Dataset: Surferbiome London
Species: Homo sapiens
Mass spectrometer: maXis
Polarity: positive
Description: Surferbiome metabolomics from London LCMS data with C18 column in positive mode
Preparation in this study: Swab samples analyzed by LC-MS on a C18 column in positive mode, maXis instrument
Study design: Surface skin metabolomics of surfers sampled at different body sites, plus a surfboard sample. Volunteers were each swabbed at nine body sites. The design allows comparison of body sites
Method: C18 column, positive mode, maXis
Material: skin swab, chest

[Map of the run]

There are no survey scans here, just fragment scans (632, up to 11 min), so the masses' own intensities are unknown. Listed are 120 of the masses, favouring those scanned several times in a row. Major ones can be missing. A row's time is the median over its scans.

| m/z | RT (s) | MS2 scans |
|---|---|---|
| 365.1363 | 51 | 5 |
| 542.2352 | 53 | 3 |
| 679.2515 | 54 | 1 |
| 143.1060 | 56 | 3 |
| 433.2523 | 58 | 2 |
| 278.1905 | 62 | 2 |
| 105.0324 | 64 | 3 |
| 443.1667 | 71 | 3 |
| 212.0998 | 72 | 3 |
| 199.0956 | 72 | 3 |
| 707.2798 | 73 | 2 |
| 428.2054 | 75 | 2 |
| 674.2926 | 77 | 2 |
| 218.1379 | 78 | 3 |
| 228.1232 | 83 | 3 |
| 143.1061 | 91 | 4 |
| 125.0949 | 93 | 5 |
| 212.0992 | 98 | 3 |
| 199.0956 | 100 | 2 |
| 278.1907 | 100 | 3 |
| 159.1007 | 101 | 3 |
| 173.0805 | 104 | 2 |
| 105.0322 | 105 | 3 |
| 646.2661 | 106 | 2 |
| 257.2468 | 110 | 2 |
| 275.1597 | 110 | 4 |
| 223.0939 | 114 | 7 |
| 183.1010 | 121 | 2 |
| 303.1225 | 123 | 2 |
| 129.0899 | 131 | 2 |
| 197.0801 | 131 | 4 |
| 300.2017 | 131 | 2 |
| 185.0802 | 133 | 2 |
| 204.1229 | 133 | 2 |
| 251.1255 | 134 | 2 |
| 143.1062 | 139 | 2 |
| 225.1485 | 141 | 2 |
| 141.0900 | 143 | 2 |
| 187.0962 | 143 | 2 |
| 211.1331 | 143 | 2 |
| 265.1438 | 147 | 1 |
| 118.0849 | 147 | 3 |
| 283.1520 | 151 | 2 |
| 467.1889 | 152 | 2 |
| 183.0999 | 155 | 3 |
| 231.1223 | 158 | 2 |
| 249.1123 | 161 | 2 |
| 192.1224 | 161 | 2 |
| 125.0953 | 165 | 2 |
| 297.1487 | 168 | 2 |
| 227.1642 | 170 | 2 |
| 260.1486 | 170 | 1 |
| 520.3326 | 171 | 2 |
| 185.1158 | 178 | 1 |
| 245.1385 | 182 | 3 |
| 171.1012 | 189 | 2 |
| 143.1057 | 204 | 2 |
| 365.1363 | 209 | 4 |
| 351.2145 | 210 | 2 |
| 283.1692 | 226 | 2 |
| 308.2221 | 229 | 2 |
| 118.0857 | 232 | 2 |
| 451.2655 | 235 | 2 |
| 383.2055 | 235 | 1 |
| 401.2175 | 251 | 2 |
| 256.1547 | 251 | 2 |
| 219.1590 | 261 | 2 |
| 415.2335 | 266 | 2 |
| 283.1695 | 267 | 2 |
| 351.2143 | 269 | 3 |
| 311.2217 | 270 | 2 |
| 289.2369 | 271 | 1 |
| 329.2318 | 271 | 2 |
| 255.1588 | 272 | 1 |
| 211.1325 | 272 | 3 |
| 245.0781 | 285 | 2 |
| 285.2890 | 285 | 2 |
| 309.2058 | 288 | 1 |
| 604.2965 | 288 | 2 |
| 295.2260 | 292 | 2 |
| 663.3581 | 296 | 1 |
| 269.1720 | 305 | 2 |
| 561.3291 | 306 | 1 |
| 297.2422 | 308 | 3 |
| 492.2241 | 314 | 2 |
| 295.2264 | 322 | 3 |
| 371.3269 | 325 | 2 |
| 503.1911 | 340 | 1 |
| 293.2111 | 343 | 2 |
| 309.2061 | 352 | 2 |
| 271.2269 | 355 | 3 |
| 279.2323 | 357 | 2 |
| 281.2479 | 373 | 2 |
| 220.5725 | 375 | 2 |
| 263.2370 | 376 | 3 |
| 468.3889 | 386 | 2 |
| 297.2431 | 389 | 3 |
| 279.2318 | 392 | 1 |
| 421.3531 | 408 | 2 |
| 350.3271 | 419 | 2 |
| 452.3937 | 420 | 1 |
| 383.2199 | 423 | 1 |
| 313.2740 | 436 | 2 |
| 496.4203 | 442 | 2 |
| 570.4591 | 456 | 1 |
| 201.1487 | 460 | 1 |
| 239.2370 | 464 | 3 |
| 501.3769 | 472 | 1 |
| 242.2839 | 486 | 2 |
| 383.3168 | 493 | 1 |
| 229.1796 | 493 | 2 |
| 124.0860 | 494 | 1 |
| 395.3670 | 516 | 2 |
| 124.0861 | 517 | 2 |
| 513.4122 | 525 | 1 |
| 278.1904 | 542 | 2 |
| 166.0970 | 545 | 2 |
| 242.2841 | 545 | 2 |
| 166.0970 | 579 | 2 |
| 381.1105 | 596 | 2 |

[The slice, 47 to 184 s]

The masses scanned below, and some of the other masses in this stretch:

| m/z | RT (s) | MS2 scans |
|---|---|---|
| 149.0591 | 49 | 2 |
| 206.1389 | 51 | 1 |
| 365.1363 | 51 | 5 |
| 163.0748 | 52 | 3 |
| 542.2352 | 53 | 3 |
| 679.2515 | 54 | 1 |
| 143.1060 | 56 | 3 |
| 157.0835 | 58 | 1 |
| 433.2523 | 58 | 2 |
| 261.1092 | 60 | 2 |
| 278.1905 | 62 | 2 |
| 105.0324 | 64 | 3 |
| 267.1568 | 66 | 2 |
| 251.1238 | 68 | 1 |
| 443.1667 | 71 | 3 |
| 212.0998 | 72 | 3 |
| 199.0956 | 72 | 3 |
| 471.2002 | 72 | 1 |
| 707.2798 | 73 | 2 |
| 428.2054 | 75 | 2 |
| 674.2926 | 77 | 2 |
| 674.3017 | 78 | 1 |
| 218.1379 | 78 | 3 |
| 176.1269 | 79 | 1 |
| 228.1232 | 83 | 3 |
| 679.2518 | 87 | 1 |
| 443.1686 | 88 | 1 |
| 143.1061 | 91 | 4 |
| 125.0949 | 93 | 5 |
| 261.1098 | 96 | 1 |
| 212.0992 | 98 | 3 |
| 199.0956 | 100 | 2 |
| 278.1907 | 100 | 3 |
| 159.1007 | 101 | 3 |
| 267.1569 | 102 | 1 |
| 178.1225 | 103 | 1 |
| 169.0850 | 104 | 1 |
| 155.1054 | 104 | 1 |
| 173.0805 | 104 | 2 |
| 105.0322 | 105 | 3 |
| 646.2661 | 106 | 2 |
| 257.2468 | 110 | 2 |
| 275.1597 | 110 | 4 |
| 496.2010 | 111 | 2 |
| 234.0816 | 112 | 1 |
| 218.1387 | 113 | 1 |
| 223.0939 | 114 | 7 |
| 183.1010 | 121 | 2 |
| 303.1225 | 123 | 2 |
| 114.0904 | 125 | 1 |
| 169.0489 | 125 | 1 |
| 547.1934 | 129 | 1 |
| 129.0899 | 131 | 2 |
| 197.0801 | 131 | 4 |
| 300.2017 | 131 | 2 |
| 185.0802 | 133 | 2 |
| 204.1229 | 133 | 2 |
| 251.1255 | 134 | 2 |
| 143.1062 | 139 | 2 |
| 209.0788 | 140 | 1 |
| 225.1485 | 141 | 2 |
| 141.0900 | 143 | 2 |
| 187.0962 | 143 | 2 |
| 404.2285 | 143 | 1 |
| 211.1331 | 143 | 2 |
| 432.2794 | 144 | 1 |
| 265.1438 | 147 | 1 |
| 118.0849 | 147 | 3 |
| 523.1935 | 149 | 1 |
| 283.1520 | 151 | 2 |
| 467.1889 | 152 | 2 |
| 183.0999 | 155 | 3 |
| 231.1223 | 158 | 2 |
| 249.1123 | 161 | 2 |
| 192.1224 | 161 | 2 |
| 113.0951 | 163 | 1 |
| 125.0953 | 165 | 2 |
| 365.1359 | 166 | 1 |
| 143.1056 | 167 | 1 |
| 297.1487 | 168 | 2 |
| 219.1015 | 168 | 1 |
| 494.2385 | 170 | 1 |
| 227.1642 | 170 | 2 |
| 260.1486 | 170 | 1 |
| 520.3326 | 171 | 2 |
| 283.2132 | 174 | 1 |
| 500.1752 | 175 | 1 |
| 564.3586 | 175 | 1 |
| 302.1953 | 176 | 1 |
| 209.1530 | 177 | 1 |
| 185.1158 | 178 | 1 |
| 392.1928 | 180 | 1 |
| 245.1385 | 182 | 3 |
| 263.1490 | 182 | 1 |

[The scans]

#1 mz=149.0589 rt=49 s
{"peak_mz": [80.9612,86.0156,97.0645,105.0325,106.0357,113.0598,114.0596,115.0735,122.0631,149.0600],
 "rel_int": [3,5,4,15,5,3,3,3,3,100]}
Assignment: Best ion formula, uncertain: C9H9O2+. Possibly formed in the source.

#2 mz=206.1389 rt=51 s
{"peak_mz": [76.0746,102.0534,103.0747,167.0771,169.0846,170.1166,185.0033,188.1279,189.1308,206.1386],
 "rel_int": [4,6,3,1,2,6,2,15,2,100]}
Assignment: [M+H]+ of C9H19NO4; best candidate, uncertain: Dexpanthenol, CC(C)(CO)C(O)C(=O)NCCCO. Estimated probability 0.56.
Annotated peaks: 206.1386 C9H20NO4+ precursor; 188.1279 C9H18NO3+ (loss of H2O); 170.1166 C9H16NO2+ (loss of 2 H2O); 103.0747 C5H11O2+; 76.0746 C3H10NO+
Chance of each structure for C9H19NO4 [M+H]+: Dexpanthenol, CC(C)(CO)C(O)C(=O)NCCCO (0.56); something else (0.44)

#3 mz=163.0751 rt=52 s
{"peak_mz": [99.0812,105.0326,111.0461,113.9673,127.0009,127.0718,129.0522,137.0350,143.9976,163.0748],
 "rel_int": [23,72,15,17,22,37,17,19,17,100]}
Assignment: Best ion formula, uncertain: C10H11O2+. Possibly formed in the source.

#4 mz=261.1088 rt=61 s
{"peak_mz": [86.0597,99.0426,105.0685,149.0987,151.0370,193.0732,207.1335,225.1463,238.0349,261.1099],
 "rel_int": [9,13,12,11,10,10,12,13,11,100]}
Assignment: Best ion formula, uncertain: C13H18NaO4+. Another ion of the same compound would help confirm this.

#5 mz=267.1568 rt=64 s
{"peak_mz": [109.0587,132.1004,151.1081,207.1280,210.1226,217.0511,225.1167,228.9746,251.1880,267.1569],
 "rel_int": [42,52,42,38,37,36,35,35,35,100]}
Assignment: No confident match or formula.

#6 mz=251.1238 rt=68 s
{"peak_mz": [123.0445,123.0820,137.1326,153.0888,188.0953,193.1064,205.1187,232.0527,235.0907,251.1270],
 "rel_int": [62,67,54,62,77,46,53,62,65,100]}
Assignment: Low-mass fragments fit 137.1326 C10H17+.

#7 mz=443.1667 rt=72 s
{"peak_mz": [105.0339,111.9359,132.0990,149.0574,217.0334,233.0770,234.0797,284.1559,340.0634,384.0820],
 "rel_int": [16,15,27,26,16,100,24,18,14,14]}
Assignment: Best ion formula, uncertain: C22H28NaO8+.

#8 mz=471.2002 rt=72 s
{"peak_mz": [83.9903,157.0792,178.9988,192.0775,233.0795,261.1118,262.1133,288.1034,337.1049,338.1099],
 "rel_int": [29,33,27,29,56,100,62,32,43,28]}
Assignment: Best ion formula, uncertain: C24H32NaO8+. A better scan would help confirm this. Some main peaks are unassigned, so the spectrum may be mixed.

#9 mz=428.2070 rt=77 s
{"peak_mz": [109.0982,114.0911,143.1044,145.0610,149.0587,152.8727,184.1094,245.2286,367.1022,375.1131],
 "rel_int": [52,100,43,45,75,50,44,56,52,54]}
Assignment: Best ion formula, uncertain: C24H30NO6+. Some main peaks are unassigned, so the spectrum may be mixed.

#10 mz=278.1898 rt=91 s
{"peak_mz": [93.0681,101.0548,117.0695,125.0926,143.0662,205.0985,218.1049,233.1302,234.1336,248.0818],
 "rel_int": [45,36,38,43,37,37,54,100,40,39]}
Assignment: Best ion formula, uncertain: C20H24N+. A better scan would help confirm this. Some main peaks are unassigned, so the spectrum may be mixed.

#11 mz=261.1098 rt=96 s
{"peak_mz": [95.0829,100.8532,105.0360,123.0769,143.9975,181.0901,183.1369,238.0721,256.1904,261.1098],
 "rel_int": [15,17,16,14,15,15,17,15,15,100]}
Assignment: Best ion formula, uncertain: C13H18NaO4+. Another ion of the same compound would help confirm this. Some main peaks are unassigned, so the spectrum may be mixed.

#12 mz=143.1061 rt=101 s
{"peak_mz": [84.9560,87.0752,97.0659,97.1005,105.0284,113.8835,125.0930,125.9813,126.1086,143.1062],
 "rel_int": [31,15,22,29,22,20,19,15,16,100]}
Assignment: Ion formula C8H15O2+; adduct and structure open. A better scan would help confirm this.

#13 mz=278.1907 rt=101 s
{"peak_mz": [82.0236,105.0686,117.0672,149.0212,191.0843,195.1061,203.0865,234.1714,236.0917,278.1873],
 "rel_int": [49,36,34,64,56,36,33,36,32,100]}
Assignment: Best ion formula, uncertain: C20H24N+. A better scan would help confirm this. Some main peaks are unassigned, so the spectrum may be mixed.

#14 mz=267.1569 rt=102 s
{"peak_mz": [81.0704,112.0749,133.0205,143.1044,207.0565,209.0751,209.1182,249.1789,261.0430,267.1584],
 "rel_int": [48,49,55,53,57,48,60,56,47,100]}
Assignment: Low-mass fragments fit 81.0704 C6H9+.

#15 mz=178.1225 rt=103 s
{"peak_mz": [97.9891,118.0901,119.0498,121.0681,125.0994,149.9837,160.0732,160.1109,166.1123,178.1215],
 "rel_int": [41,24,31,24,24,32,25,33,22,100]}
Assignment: C11H16NO+; most likely C11H15NO as [M+H]+. No structure assigned. Some main peaks are unassigned, so the spectrum may be mixed.

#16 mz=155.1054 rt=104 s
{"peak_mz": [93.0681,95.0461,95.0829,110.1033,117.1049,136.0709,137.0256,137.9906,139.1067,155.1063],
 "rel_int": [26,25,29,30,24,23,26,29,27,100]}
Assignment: Mass differences fit C2H4O2 to 95.0829.

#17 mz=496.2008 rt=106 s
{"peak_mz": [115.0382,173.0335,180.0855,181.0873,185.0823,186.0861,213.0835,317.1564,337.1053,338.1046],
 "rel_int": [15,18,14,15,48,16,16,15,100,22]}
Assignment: Best ion formula, uncertain: C20H34NO13+. A better scan would help confirm this.

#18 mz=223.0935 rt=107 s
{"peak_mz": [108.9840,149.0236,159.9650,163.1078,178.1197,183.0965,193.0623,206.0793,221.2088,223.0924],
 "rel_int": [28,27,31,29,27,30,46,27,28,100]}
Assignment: Best ion formula, uncertain: C10H16NaO4+. A better scan would help confirm this. Some main peaks are unassigned, so the spectrum may be mixed.

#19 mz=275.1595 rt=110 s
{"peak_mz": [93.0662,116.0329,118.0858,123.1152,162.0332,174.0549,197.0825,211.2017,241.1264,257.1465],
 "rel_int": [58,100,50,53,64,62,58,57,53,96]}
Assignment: Best ion formula, uncertain: C12H23N2O5+. A better scan would help confirm this. Some main peaks are unassigned, so the spectrum may be mixed.

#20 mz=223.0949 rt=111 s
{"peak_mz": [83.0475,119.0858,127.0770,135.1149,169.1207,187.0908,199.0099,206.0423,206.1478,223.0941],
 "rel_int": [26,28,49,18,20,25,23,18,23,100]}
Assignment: Best ion formula, uncertain: C10H16NaO4+. A better scan would help confirm this.

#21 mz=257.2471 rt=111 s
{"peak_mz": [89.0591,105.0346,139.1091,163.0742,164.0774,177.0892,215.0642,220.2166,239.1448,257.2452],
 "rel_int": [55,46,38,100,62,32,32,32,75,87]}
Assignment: Best ion formula, uncertain: C16H33O2+. Some main peaks are unassigned, so the spectrum may be mixed.

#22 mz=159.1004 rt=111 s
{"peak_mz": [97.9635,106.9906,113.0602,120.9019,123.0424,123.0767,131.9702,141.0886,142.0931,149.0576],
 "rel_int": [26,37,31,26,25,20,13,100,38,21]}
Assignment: Mass differences fit H2O to 141.0886. Low-mass fragments fit 113.0602 C6H9O2+.

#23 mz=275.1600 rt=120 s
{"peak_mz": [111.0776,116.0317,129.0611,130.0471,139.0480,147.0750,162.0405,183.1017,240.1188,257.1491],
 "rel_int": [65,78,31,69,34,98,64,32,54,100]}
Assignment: Best ion formula, uncertain: C12H23N2O5+.

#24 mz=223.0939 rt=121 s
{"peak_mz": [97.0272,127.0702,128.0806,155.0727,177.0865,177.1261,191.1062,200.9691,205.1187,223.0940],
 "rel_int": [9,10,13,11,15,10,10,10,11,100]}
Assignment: Best ion formula, uncertain: C10H16NaO4+. A better scan would help confirm this.

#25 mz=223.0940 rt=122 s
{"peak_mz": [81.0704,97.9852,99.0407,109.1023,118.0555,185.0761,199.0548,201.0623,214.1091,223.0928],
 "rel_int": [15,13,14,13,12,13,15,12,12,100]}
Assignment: Best ion formula, uncertain: C10H16NaO4+.

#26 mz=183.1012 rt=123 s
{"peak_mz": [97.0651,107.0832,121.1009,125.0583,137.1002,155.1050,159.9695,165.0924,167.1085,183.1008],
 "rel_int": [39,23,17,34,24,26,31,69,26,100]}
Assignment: Best ion formula, uncertain: C10H15O3+.

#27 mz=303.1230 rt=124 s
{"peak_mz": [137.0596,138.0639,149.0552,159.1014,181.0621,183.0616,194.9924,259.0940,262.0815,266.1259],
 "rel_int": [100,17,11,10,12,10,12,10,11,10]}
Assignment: Best ion formula, uncertain: C17H19O5+. Estimated probability 0.81.
Annotated peaks: 262.0815 C14H14O5+•; 259.0940 C15H15O4+ (loss of C2H4O); 137.0596 C8H9O2+

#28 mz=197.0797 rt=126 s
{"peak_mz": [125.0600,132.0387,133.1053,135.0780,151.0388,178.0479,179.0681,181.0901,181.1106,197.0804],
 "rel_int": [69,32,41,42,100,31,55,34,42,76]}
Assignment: Ion formula C10H13O4+; adduct and structure open. A better scan would help confirm this. Some main peaks are unassigned, so the spectrum may be mixed.

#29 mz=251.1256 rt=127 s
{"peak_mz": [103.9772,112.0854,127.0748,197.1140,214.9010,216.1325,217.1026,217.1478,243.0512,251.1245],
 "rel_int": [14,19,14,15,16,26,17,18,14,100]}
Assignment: Best ion formula, uncertain: C12H20NaO4+. Another ion of the same compound would help confirm this.

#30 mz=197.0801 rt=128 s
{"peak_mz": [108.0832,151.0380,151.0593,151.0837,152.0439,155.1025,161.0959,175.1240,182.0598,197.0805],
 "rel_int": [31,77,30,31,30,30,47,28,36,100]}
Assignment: Ion formula C10H13O4+; adduct and structure open. A better scan would help confirm this. Some main peaks are unassigned, so the spectrum may be mixed.

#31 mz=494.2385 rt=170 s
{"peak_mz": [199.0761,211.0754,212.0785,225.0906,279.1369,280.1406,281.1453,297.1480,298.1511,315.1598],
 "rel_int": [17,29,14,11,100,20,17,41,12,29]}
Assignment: Ion formula C25H36NO9+; adduct and structure open. A better scan would help confirm this.

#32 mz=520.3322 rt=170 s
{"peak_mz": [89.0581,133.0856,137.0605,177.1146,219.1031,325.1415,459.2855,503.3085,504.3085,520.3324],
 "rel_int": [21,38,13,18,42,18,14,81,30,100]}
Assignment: Ion formula C22H50NO12+; adduct and structure open. A better scan would help confirm this.

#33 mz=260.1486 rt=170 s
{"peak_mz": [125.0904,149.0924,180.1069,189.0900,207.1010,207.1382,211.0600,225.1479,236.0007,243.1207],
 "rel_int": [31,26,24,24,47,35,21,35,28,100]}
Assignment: Best ion formula, uncertain: C12H22NO5+. Some main peaks are unassigned, so the spectrum may be mixed.

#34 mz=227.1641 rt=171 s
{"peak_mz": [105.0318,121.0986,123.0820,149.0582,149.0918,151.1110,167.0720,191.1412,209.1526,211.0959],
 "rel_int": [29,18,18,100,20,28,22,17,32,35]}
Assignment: Best ion formula, uncertain: C13H23O3+. Some main peaks are unassigned, so the spectrum may be mixed.

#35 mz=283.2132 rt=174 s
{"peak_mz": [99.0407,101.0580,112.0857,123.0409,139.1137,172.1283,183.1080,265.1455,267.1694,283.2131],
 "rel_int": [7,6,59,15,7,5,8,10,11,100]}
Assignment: Low-mass fragments fit 112.0857 C5H10N3+.

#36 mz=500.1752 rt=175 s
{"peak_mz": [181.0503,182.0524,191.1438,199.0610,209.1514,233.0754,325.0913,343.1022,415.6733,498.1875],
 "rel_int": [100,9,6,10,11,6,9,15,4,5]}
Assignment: Ion formula C22H30NO12+; adduct and structure open. A better scan would help confirm this.

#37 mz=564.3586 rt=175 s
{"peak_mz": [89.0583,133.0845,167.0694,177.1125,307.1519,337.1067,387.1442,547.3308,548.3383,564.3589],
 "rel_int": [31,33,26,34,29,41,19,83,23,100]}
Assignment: Tentatively dodecaethylene glycol, OCCOCCOCCOCCOCCOCCOCCOCCOCCOCCOCCOCCO or a related isomer (C24H50O13, [M+NH4]+). Estimated probability 0.57.
Annotated peaks: 564.3589 C24H54NO13+ precursor; 547.3308 C24H51O13+ (loss of NH3); 307.1519 C17H23O5+; 177.1125 C8H17O4+; 167.0694 C9H11O3+; 133.0845 C6H13O3+; 89.0583 C4H9O2+
Chance of each structure for C24H50O13 [M+NH4]+: dodecaethylene glycol, OCCOCCOCCOCCOCCOCCOCCOCCOCCOCCOCCOCCO (0.43); something else (0.57)

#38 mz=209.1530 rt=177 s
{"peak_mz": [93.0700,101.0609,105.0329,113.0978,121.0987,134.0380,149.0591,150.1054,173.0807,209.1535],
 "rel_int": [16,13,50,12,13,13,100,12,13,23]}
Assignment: Best ion formula, uncertain: C13H21O2+. Some main peaks are unassigned, so the spectrum may be mixed.

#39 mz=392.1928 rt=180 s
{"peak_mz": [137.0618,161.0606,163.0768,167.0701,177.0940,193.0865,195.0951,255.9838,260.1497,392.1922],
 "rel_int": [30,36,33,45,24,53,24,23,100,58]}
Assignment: Ion formula C18H26N5O5+; adduct and structure open. A better scan would help confirm this.

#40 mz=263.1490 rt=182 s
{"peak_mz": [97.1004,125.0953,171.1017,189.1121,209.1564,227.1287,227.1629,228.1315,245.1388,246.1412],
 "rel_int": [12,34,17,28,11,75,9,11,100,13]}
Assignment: Likely the lipid MG 9:1;O2 (C12H22O6, [M+H]+). Estimated probability 0.75.
Annotated peaks: 245.1388 C12H21O5+ (loss of H2O); 189.1121 C9H17O4+ (loss of C3H6O2); 171.1017 C9H15O3+ (loss of C3H8O3); 125.0953 C8H13O+; 97.1004 C7H13+

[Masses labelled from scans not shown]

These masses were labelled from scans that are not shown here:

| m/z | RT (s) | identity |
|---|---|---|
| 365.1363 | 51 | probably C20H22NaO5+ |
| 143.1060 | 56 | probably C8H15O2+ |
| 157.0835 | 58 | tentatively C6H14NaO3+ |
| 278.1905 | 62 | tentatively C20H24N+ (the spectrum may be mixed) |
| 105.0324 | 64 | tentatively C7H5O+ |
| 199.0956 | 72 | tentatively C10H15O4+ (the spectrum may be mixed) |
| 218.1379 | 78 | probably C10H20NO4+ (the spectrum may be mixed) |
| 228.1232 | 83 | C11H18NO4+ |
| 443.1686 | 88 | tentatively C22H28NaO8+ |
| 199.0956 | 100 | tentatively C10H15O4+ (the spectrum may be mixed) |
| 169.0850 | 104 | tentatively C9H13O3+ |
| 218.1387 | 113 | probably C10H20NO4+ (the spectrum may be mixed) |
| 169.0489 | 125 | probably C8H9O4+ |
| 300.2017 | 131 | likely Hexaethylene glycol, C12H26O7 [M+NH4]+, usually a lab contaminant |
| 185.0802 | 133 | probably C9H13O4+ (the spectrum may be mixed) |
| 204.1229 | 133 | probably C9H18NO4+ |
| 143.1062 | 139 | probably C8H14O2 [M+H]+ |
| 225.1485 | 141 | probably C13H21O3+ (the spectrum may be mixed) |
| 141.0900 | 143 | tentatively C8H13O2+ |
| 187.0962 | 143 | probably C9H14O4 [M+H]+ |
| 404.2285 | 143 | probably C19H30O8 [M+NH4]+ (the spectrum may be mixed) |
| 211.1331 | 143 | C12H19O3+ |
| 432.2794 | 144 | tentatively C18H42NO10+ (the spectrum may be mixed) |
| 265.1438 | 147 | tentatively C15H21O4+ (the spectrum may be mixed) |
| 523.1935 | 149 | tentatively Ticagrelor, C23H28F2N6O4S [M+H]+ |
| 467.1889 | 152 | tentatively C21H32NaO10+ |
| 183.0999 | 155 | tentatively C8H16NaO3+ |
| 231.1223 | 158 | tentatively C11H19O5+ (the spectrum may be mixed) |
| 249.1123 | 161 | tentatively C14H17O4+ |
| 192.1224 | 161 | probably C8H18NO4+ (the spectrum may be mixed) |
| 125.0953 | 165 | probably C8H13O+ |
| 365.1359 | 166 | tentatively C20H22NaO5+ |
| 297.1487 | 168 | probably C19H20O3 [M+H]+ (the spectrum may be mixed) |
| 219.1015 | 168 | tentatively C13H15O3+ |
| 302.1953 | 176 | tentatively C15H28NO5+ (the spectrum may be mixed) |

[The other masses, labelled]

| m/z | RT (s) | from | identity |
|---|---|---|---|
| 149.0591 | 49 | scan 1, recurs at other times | tentatively C9H9O2+ (perhaps background, or a peak's tail) |
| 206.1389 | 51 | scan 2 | tentatively Dexpanthenol, C9H19NO4 [M+H]+ |
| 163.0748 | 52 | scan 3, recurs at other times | tentatively C10H11O2+ (perhaps background, or a peak's tail) |
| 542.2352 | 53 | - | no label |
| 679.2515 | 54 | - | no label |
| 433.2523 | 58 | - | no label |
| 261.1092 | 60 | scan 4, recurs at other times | tentatively C13H18NaO4+ (perhaps background, or a peak's tail) |
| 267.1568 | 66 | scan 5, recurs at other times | no label (perhaps background, or a peak's tail) |
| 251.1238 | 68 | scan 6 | no label |
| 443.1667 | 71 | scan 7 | tentatively C22H28NaO8+ |
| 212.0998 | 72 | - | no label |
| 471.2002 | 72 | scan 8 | tentatively C24H32NaO8+ (the spectrum may be mixed) |
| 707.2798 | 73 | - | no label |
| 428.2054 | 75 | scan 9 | tentatively C24H30NO6+ (the spectrum may be mixed) |
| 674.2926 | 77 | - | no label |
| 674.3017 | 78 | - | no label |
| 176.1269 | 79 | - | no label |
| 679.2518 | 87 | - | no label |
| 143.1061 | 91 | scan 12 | probably C8H15O2+ |
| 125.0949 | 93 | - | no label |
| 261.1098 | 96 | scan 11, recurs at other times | tentatively C13H18NaO4+ (the spectrum may be mixed) (perhaps background, or a peak's tail) |
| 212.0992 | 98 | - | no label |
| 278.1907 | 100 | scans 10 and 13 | tentatively C20H24N+ (the spectrum may be mixed) |
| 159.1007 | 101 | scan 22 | no label |
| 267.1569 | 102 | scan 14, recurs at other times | no label (perhaps background, or a peak's tail) |
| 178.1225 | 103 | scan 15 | probably C11H15NO [M+H]+ (the spectrum may be mixed) |
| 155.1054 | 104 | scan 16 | no label |
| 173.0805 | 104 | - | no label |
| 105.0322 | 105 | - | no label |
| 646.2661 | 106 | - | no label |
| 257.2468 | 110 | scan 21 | tentatively C16H33O2+ (the spectrum may be mixed) |
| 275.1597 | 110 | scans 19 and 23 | tentatively C12H23N2O5+ (the spectrum may be mixed) |
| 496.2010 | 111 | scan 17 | tentatively C20H34NO13+ |
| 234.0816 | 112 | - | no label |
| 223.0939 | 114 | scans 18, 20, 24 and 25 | tentatively C10H16NaO4+ (the spectrum may be mixed) |
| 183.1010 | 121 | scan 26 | tentatively C10H15O3+ |
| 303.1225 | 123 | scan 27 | tentatively C17H19O5+ |
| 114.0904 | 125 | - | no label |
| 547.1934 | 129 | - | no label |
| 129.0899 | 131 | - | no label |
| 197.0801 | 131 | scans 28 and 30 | probably C10H13O4+ (the spectrum may be mixed) |
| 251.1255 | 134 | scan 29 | tentatively C12H20NaO4+ |
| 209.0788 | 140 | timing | probably [M+Na]+ of the molecule that gives 187.0962 (C9H14O4) |
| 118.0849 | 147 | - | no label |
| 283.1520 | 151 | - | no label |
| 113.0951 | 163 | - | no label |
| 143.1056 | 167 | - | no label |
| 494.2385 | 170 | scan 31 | probably C25H36NO9+ |
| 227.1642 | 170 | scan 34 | tentatively C13H23O3+ (the spectrum may be mixed) |
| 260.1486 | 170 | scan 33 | tentatively C12H22NO5+ (the spectrum may be mixed) |
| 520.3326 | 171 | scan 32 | probably C22H50NO12+ |
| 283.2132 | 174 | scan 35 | no label |
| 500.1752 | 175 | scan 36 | probably C22H30NO12+ |
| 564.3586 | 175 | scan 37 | tentatively dodecaethylene glycol or an isomer, C24H50O13 [M+NH4]+, usually a lab contaminant |
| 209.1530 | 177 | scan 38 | tentatively C13H21O2+ (the spectrum may be mixed) |
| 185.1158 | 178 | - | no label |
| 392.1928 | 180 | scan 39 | probably C18H26N5O5+ |
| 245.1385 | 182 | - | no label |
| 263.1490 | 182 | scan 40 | likely MG 9:1;O2, C12H22O6 [M+H]+ |

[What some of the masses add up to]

- At 143 s, 2 masses probably come from one molecule, C9H14O4: 187.0962 [M+H]+ and 209.0788 [M+Na]+.